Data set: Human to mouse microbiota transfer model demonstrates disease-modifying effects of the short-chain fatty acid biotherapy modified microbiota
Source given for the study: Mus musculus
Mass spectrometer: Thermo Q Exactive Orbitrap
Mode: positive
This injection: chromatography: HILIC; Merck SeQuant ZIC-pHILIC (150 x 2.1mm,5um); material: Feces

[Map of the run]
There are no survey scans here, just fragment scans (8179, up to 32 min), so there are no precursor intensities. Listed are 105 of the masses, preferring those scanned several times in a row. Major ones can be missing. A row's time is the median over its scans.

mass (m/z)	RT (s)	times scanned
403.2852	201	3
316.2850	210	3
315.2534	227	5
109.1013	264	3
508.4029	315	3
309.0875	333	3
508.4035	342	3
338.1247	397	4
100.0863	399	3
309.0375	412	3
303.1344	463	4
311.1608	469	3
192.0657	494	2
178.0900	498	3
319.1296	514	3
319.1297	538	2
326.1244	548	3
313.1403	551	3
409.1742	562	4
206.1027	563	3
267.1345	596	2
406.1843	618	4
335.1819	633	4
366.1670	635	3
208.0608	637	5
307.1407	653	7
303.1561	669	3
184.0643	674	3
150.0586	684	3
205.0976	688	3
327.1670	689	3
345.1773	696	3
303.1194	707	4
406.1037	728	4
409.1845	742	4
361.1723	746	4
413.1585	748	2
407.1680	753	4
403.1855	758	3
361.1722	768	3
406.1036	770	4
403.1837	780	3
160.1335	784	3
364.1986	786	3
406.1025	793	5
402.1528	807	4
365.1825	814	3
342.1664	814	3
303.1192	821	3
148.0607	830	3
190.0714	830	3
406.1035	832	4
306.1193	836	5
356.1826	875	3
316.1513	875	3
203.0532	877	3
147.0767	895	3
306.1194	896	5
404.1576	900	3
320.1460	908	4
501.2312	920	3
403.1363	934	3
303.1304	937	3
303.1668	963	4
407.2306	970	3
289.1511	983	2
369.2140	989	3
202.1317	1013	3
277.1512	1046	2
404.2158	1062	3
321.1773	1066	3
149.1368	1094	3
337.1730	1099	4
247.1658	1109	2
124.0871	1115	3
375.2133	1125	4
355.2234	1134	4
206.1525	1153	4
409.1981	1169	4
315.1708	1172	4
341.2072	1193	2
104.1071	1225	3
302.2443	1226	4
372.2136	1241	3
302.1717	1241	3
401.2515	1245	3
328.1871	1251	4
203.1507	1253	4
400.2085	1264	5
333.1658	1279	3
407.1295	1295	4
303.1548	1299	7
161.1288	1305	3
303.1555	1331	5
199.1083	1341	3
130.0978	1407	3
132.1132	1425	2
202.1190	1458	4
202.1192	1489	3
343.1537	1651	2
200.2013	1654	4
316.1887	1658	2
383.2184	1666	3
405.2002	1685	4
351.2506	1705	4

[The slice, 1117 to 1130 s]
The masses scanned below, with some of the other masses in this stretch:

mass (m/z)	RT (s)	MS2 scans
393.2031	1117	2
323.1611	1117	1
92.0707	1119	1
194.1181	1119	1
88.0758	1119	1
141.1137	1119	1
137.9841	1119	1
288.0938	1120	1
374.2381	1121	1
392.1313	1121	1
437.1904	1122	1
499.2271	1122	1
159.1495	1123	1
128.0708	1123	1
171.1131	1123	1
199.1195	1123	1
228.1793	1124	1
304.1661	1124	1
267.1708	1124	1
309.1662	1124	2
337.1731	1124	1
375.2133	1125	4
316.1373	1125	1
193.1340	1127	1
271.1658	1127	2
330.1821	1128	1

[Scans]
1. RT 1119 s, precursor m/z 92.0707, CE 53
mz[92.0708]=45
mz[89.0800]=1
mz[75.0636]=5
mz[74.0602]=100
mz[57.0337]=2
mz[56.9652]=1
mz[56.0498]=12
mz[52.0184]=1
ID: C3H10NO2+; most likely C3H9NO2 as [M+H]+. No structure assigned.
Possible structures for C3H9NO2 [M+H]+ (probability): Serinol, NC(CO)CO (0.44) | 3-aminopropane-1,2-diol, NCC(O)CO (0.21) | other (0.35)
Peak assignments: 92.0708 = C3H10NO2+ precursor | 74.0602 = C3H8NO+ (loss of H2O) | 56.0498 = C3H6N+ (loss of 2 H2O)

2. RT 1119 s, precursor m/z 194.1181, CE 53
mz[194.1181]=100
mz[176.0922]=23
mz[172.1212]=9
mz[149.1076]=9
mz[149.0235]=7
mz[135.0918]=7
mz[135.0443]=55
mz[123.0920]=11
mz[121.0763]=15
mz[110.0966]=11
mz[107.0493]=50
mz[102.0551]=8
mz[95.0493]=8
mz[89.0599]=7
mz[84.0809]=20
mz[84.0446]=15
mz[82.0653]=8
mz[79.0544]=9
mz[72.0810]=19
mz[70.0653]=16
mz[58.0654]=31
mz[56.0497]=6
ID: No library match. No confident formula. Mass differences fit C3H9N to 135.0443. Low-mass fragments fit 149.1076 C9H13N2+, 135.0918 C8H11N2+, 123.0920 C7H11N2+, 121.0763 C7H9N2+, 110.0966 C7H12N+, 107.0493 C7H7O+, 102.0551 C4H8NO2+, 95.0493 C6H7O+, 89.0599 C4H9O2+, 84.0809 C5H10N+, 84.0446 C4H6NO+, 82.0653 C5H8N+, 79.0544 C6H7+, 72.0810 C4H10N+, 70.0653 C4H8N+, 58.0654 C3H8N+, 56.0497 C3H6N+. Commonly read as 84.0809 (lysine or pipecolate immonium), 84.0446 (glutamate or glutamine fragment), 70.0653 (proline immonium), though other structures fit. The spectrum may be mixed.

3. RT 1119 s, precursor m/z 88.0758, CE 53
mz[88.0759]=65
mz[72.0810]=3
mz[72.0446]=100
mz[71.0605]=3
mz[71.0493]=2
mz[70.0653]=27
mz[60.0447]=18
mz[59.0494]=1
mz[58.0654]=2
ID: Tentative composition C4H10NO+. May be an in-source fragment.
Peak assignments: 88.0759 = C4H10NO+ precursor | 72.0446 = C3H6NO+ (loss of CH4) | 70.0653 = C4H8N+ (loss of H2O) | 60.0447 = C2H6NO+ (loss of C2H4)

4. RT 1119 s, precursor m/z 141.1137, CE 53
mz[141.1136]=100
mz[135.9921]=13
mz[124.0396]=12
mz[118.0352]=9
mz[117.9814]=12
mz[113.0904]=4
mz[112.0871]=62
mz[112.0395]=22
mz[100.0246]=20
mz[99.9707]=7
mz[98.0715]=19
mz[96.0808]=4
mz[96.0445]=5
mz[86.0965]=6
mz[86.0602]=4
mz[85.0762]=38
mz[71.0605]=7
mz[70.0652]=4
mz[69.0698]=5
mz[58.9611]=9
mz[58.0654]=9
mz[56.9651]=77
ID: C6H13N4+; most likely C6H12N4 as [M+H]+. No structure assigned. The spectrum may be mixed.

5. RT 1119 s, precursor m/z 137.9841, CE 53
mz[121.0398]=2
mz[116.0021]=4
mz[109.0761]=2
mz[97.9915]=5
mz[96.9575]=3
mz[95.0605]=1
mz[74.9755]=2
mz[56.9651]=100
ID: Likely inorganic or metal-containing ion.

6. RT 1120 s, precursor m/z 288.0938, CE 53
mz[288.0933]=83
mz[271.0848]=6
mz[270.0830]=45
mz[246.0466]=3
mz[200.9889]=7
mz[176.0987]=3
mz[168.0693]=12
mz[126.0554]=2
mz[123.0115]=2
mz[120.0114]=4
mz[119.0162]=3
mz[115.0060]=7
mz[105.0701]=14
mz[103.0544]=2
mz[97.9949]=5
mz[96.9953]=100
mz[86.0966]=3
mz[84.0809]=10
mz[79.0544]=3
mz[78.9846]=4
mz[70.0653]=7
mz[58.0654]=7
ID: Tentative composition C9H22NO5S2+.
Peak assignments: 288.0933 = C9H22NO5S2+ precursor | 270.0830 = C9H20NO4S2+ (loss of H2O) | 200.9889 = C4H9O5S2+ (loss of C5H13N) | 168.0693 = C5H14NO3S+ (loss of C4H8O2S) | 120.0114 = C3H6NO2S+ | 105.0701 = C8H9+ | 96.9953 = CH5O3S+ (loss of C8H17NO2S) | 84.0809 = C5H10N+ | 78.9846 = CH3O2S+ | 70.0653 = C4H8N+ | 58.0654 = C3H8N+

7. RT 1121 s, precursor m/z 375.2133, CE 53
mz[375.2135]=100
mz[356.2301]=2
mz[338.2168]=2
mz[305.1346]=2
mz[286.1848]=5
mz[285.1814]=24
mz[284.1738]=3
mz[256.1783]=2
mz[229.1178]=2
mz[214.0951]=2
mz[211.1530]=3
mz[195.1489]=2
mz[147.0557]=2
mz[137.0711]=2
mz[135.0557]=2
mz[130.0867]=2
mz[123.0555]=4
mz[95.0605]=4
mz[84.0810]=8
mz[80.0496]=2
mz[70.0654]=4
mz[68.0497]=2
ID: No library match. Ranked ion formulas (unconfirmed): C17H31N2O7+, score 0.40. Low-mass fragments fit 137.0711 C7H9N2O+, 130.0867 C6H12NO2+, 123.0555 C6H7N2O+, 95.0605 C5H7N2+, 84.0810 C5H10N+, 80.0496 C5H6N+, 70.0654 C4H8N+, 68.0497 C4H6N+. Commonly read as 84.0810 (lysine or pipecolate immonium), though other structures fit.

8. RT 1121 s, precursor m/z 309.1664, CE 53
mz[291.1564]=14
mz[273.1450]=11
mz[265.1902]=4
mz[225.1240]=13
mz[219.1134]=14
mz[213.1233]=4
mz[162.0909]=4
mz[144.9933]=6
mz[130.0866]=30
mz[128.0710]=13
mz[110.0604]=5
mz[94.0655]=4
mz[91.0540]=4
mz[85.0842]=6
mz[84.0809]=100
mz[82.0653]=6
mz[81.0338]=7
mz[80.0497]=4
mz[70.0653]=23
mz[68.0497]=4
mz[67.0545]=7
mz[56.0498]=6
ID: C12H25N2O7+; most likely C12H24N2O7 as [M+H]+. No structure assigned.
Possible structures for C12H24N2O7 [M+H]+ (probability): fructosyl-lysine, NC(CCCCNCC(=O)C(O)C(O)C(O)CO)C(=O)O (0.28) | NCCCCC(NCC1(O)OC(CO)C(O)C1O)C(=O)O (0.07) | NC(CCCCNCC1(O)OCC(O)C(O)C1O)C(=O)O (0.05) | NCCCCC(NCC(=O)C(O)C(O)C(O)CO)C(=O)O (0.05) | NCCCCC(NCC1(O)OCC(O)C(O)C1O)C(=O)O (0.04) | other (0.51)
Peak assignments: 291.1564 = C12H23N2O6+ (loss of H2O) | 273.1450 = C12H21N2O5+ (loss of 2 H2O) | 225.1240 = C11H17N2O3+ | 219.1134 = C12H15N2O2+ | 213.1233 = C10H17N2O3+ | 162.0909 = C10H12NO+ | 130.0866 = C6H12NO2+ (loss of C6H13NO5) | 128.0710 = C6H10NO2+ (loss of C6H15NO5) | 110.0604 = C6H8NO+ | 84.0809 = C5H10N+ | 82.0653 = C5H8N+ | 81.0338 = C5H5O+ | 70.0653 = C4H8N+ | 68.0497 = C4H6N+ | 67.0545 = C5H7+ | 56.0498 = C3H6N+

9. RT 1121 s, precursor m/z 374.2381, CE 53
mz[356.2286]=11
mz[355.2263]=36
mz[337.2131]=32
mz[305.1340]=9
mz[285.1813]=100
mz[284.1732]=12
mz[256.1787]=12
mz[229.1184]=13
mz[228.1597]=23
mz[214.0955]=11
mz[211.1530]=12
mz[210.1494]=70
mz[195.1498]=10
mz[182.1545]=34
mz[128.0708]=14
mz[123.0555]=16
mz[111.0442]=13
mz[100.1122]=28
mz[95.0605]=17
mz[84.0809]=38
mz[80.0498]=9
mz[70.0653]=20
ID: C18H33N2O6+; most likely C18H32N2O6 as [M+H]+. No structure assigned. What was isolated is the M+1 isotope of that ion.

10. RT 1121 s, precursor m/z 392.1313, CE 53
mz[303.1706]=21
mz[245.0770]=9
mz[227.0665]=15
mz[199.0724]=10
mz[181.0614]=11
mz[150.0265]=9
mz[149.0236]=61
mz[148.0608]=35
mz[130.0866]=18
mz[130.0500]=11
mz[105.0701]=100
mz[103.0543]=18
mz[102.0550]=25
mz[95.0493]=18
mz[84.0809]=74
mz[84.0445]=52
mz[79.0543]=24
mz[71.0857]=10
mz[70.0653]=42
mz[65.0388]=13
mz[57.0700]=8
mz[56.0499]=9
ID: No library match. Ranked ion formulas (unconfirmed): C14H22N3O10+, score 0.55; C15H26N3O5S2+, score 0.30. The first would be C14H21N3O10 as [M+H]+. Under C14H22N3O10+: assigned product ions: 245.0770 C9H13N2O6+, 227.0665 C9H11N2O5+, 199.0724 C8H11N2O4+, 181.0614 C8H9N2O3+, 149.0236 C8H5O3+, 148.0608 C5H10NO4+, 130.0866 C6H12NO2+, 130.0500 C5H8NO3+, 105.0701 C8H9+, 103.0543 C8H7+, 102.0550 C4H8NO2+, 95.0493 C6H7O+, 84.0809 C5H10N+, 84.0445 C4H6NO+, 79.0543 C6H7+, 71.0857 C5H11+, 70.0653 C4H8N+, 65.0388 C5H5+, 57.0700 C4H9+, 56.0499 C3H6N+.

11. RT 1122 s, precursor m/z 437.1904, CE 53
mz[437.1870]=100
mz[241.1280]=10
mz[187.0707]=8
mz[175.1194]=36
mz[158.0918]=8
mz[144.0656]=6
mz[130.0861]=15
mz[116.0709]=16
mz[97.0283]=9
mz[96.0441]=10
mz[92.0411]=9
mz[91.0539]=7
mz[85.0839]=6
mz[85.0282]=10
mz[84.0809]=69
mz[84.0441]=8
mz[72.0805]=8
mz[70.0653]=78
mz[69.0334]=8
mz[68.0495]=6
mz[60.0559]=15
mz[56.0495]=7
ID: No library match. No confident formula. Low-mass fragments fit 144.0656 C6H10NO3+, 130.0861 C6H12NO2+, 116.0709 C5H10NO2+, 97.0283 C5H5O2+, 96.0441 C5H6NO+, 91.0539 C7H7+, 85.0282 C4H5O2+, 84.0809 C5H10N+, 84.0441 C4H6NO+, 72.0805 C4H10N+, 70.0653 C4H8N+, 69.0334 C4H5O+, 68.0495 C4H6N+, 56.0495 C3H6N+. Commonly read as 84.0809 (lysine or pipecolate immonium), 70.0653 (proline immonium), though other structures fit.

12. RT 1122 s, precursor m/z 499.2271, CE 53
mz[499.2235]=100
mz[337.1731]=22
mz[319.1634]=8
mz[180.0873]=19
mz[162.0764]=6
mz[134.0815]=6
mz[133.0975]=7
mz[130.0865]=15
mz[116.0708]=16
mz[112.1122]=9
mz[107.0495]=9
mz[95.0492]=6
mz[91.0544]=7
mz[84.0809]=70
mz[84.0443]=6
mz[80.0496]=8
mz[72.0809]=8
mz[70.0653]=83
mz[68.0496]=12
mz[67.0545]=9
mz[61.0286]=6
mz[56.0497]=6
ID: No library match. Ranked ion formulas (unconfirmed): C27H35N2O5S+, score 0.47. Mass differences fit C6H10O5 to 337.1731. Low-mass fragments fit 162.0764 C6H12NO4+, 134.0815 C5H12NO3+, 133.0975 C5H13N2O2+, 130.0865 C6H12NO2+, 116.0708 C5H10NO2+, 112.1122 C7H14N+, 107.0495 C7H7O+, 95.0492 C6H7O+, 91.0544 C7H7+, 84.0809 C5H10N+, 84.0443 C4H6NO+, 80.0496 C5H6N+, 72.0809 C4H10N+, 70.0653 C4H8N+, 68.0496 C4H6N+, 67.0545 C5H7+, 61.0286 C2H5O2+, 56.0497 C3H6N+. Commonly read as 84.0809 (lysine or pipecolate immonium), 70.0653 (proline immonium), though other structures fit.

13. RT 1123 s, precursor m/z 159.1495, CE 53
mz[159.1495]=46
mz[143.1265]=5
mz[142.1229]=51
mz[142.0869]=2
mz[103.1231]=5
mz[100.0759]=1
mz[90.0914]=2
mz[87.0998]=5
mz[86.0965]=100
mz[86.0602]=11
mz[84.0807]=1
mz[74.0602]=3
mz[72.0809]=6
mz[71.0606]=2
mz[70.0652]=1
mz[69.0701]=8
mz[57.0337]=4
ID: C3:0 Cadaverine, C8H18N2O, [M+H]+, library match (level 2). SMILES CCC(=O)NCCCCCN.
Peak assignments: 159.1495 = C8H19N2O+ precursor | 142.1229 = C8H16NO+ (loss of NH3) | 103.1231 = C5H15N2+ from *NCCCCCN | 86.0965 = C5H12N+ from *CCCCCN | 86.0602 = C4H8NO+ from *CNC(=O)CC | 74.0602 = C3H8NO+ (loss of C5H11N) | 69.0701 = C5H9+ (loss of C3H10N2O) | 57.0337 = C3H5O+ (loss of C5H14N2)

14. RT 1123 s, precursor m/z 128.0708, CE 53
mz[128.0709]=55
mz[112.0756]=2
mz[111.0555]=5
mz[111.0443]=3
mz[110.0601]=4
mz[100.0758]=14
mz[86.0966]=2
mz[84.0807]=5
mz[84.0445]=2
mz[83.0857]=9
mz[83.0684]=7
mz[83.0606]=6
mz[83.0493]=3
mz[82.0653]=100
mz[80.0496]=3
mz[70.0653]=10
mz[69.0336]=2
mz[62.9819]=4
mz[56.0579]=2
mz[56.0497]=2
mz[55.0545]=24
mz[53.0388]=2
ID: Composition C6H10NO2+; not identified further.
Peak assignments: 128.0709 = C6H10NO2+ precursor | 110.0601 = C6H8NO+ (loss of H2O) | 100.0758 = C5H10NO+ (loss of CO) | 84.0807 = C5H10N+ (loss of CO2) | 82.0653 = C5H8N+ (loss of CH2O2) | 70.0653 = C4H8N+ (loss of C2H2O2) | 55.0545 = C4H7+ (loss of C2H3NO2)

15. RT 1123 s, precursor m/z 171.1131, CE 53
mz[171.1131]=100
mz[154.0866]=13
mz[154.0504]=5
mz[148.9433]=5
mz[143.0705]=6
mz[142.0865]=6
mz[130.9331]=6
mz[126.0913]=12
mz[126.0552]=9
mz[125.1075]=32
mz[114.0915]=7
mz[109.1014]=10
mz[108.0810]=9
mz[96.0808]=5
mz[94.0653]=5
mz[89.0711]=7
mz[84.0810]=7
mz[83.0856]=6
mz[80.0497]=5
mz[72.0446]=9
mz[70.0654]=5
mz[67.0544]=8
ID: Composition C8H15N2O2+; not identified further.
Peak assignments: 171.1131 = C8H15N2O2+ precursor | 154.0866 = C8H12NO2+ (loss of NH3) | 142.0865 = C7H12NO2+ (loss of CH3N) | 126.0913 = C7H12NO+ (loss of CH3NO) | 126.0552 = C6H8NO2+ (loss of C2H7N) | 125.1075 = C7H13N2+ (loss of CH2O2) | 114.0915 = C6H12NO+ (loss of C2H3NO) | 108.0810 = C7H10N+ (loss of CH5NO2) | 96.0808 = C6H10N+ (loss of C2H5NO2) | 94.0653 = C6H8N+ (loss of C2H7NO2) | 89.0711 = C3H9N2O+ (loss of C5H6O) | 84.0810 = C5H10N+ (loss of C3H5NO2) | 83.0856 = C6H11+ (loss of C2H4N2O2) | 80.0497 = C5H6N+ (loss of C3H9NO2) | 72.0446 = C3H6NO+ (loss of C5H9NO) | 70.0654 = C4H8N+ (loss of C4H7NO2) | 67.0544 = C5H7+ (loss of C3H8N2O2)

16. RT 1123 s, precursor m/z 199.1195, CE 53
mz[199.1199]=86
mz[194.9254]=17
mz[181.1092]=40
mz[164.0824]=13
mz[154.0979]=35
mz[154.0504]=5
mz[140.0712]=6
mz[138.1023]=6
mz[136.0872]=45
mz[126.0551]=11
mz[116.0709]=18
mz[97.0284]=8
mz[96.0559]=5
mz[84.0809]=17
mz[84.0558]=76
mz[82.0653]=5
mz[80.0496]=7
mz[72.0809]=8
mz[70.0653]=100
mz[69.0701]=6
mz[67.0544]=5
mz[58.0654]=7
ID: Likely 2-amino-5-(1H-imidazol-2-ylamino)pentanoic acid, NC(CCCNc1ncc[nH]1)C(=O)O (C8H14N4O2, [M+H]+).
Possible structures for C8H14N4O2 [M+H]+ (probability): 2-amino-5-(1H-imidazol-2-ylamino)pentanoic acid, NC(CCCNc1ncc[nH]1)C(=O)O (0.72) | other (0.28)
Peak assignments: 199.1199 = C8H15N4O2+ precursor | 181.1092 = C8H13N4O+ (loss of H2O) | 164.0824 = C8H10N3O+ (loss of H2O + NH3) | 154.0979 = C7H12N3O+ (loss of CH3NO) | 140.0712 = C7H10NO2+ (loss of CH5N3) | 138.1023 = C7H12N3+ (loss of CH3NO2) | 136.0872 = C7H10N3+ (loss of CH5NO2) | 126.0551 = C6H8NO2+ (loss of C2H7N3) | 116.0709 = C5H10NO2+ from *CCCC(N)C(=O)O | 97.0284 = C5H5O2+ (loss of C3H10N4) | 96.0559 = C4H6N3+ from *CNc1ncc[nH]1 | 84.0809 = C5H10N+ (loss of C3H5N3O2) | 84.0558 = C3H6N3+ (loss of C5H9NO2) | 82.0653 = C5H8N+ (loss of C3H7N3O2) | 80.0496 = C5H6N+ (loss of C3H9N3O2) | 72.0809 = C4H10N+ (loss of C4H5N3O2) | 70.0653 = C4H8N+ (loss of C4H7N3O2) | 69.0701 = C5H9+ (loss of C3H6N4O2) | 67.0544 = C5H7+ (loss of C3H8N4O2) | 58.0654 = C3H8N+ (loss of C5H7N3O2)

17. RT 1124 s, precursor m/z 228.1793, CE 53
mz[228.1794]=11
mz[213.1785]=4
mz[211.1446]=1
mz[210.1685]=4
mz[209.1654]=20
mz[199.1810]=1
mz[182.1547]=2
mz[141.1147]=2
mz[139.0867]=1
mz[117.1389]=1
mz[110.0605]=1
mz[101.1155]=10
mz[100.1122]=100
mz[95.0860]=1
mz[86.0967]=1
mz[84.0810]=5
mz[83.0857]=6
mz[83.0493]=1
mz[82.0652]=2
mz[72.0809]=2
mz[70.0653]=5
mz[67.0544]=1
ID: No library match. No confident formula. Low-mass fragments fit 100.1122 C6H14N+, 83.0857 C6H11+, 70.0653 C4H8N+. The spectrum may be mixed.

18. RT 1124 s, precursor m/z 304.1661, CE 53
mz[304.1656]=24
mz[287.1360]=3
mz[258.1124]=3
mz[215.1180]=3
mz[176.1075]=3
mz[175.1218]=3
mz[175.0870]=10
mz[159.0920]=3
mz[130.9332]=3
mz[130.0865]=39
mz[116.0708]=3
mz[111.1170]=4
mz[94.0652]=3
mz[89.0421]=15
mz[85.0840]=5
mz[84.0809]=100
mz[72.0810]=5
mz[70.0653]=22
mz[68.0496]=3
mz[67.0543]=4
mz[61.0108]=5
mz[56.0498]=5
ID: C16H22N3O3+; most likely C16H21N3O3 as [M+H]+. No structure assigned. The spectrum may be mixed.
Possible structures for C16H21N3O3 [M+H]+ (probability): COc1cc(NCCCCC(N)C(=O)O)c2ncccc2c1 (in silico) (0.13) | Indole-3-acetyl-epsilon-lysine, NC(CCCCNC(=O)Cc1c[nH]c2ccccc12)C(=O)O (0.07) | other (0.80)
Peak assignments: 304.1656 = C16H22N3O3+ precursor | 175.0870 = C10H11N2O+ (loss of C6H11NO2) | 130.0865 = C6H12NO2+ (loss of C10H10N2O) | 111.1170 = C8H15+ (loss of C8H7N3O3) | 84.0809 = C5H10N+ | 72.0810 = C4H10N+ | 70.0653 = C4H8N+ | 67.0543 = C5H7+ | 56.0498 = C3H6N+

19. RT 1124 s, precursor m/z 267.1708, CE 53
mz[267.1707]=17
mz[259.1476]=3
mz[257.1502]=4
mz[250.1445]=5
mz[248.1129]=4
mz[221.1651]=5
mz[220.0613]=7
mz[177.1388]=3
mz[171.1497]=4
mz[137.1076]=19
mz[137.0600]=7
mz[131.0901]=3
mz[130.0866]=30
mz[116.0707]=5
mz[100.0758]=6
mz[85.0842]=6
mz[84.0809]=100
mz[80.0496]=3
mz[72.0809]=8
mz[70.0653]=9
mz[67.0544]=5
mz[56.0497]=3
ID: C14H23N2O3+; most likely C14H22N2O3 as [M+H]+. No structure assigned. Class: Carboxylic acids and derivatives. The spectrum may be mixed.
Peak assignments: 267.1707 = C14H23N2O3+ precursor | 250.1445 = C14H20NO3+ (loss of NH3) | 221.1651 = C13H21N2O+ (loss of CH2O2) | 171.1497 = C9H19N2O+ (loss of C5H4O2) | 137.1076 = C8H13N2+ (loss of C6H10O3) | 137.0600 = C8H9O2+ (loss of C6H14N2O) | 130.0866 = C6H12NO2+ (loss of C8H11NO) | 116.0707 = C5H10NO2+ (loss of C9H13NO) | 100.0758 = C5H10NO+ (loss of C9H13NO2) | 84.0809 = C5H10N+ (loss of C9H13NO3) | 72.0809 = C4H10N+ (loss of C10H13NO3) | 70.0653 = C4H8N+ (loss of C10H15NO3) | 67.0544 = C5H7+

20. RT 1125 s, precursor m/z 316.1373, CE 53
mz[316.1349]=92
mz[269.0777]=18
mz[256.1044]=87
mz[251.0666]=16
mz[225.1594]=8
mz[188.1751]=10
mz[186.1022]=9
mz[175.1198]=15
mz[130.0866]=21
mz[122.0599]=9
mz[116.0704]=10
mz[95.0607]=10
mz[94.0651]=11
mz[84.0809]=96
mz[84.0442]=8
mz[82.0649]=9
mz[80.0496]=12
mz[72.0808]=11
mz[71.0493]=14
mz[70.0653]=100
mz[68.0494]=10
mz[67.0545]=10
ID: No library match. No confident formula. Low-mass fragments fit 130.0866 C6H12NO2+, 122.0599 C7H8NO+, 116.0704 C5H10NO2+, 95.0607 C5H7N2+, 94.0651 C6H8N+, 84.0809 C5H10N+, 84.0442 C4H6NO+, 82.0649 C5H8N+, 80.0496 C5H6N+, 72.0808 C4H10N+, 71.0493 C4H7O+, 70.0653 C4H8N+, 68.0494 C4H6N+, 67.0545 C5H7+. Commonly read as 84.0809 (lysine or pipecolate immonium), 70.0653 (proline immonium), though other structures fit.

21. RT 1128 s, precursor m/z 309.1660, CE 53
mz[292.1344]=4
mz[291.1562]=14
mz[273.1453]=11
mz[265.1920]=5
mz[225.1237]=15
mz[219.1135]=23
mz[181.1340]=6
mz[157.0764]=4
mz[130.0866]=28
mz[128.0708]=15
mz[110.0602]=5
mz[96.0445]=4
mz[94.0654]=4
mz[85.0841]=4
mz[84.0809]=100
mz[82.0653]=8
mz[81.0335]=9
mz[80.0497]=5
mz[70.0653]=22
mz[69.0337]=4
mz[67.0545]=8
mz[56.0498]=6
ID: C12H25N2O7+; most likely C12H24N2O7 as [M+H]+. No structure assigned.
Possible structures for C12H24N2O7 [M+H]+ (probability): fructosyl-lysine, NC(CCCCNCC(=O)C(O)C(O)C(O)CO)C(=O)O (0.27) | NCCCCC(NCC1(O)OC(CO)C(O)C1O)C(=O)O (0.07) | NC(CCCCNCC1(O)OCC(O)C(O)C1O)C(=O)O (0.05) | NCCCCC(NCC(=O)C(O)C(O)C(O)CO)C(=O)O (0.05) | NCCCCC(NCC1(O)OCC(O)C(O)C1O)C(=O)O (0.04) | other (0.52)
Peak assignments: 291.1562 = C12H23N2O6+ (loss of H2O) | 273.1453 = C12H21N2O5+ (loss of 2 H2O) | 225.1237 = C11H17N2O3+ | 219.1135 = C12H15N2O2+ | 181.1340 = C10H17N2O+ | 130.0866 = C6H12NO2+ (loss of C6H13NO5) | 128.0708 = C6H10NO2+ (loss of C6H15NO5) | 110.0602 = C6H8NO+ | 94.0654 = C6H8N+ | 84.0809 = C5H10N+ | 82.0653 = C5H8N+ | 81.0335 = C5H5O+ | 80.0497 = C5H6N+ | 70.0653 = C4H8N+ | 67.0545 = C5H7+ | 56.0498 = C3H6N+

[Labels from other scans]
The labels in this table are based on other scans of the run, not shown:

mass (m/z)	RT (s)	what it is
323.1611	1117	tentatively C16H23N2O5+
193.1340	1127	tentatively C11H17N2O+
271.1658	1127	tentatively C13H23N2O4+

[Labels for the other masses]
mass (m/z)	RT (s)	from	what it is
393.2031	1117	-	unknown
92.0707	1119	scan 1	probably C3H9NO2 [M+H]+
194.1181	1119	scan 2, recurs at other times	unknown (perhaps background, or a peak's tail)
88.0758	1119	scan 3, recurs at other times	tentatively C4H10NO+ (perhaps background, or a peak's tail)
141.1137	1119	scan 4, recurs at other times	probably C6H12N4 [M+H]+ (the spectrum may be mixed) (perhaps background, or a peak's tail)
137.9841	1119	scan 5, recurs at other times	probably an inorganic or metal-containing ion (perhaps background, or a peak's tail)
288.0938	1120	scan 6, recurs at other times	tentatively C9H22NO5S2+ (perhaps background, or a peak's tail)
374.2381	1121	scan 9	perhaps an isotope peak of C18H33N2O6+
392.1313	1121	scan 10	unknown
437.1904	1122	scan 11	unknown
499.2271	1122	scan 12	unknown
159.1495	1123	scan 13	putatively C3:0 Cadaverine, C8H18N2O [M+H]+
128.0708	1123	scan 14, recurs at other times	C6H10NO2+ (perhaps background, or a peak's tail)
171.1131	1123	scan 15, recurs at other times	C8H15N2O2+ (perhaps background, or a peak's tail)
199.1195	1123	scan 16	likely 2-amino-5-(1H-imidazol-2-ylamino)pentanoic acid, C8H14N4O2 [M+H]+
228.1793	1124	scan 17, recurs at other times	unknown (perhaps background, or a peak's tail)
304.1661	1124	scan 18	probably C16H21N3O3 [M+H]+ (the spectrum may be mixed)
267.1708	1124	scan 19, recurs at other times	probably C14H22N2O3 [M+H]+ (the spectrum may be mixed) (perhaps background, or a peak's tail)
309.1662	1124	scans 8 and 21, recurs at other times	probably C12H24N2O7 [M+H]+ (perhaps background, or a peak's tail)
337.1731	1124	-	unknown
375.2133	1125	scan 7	unknown
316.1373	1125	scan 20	unknown
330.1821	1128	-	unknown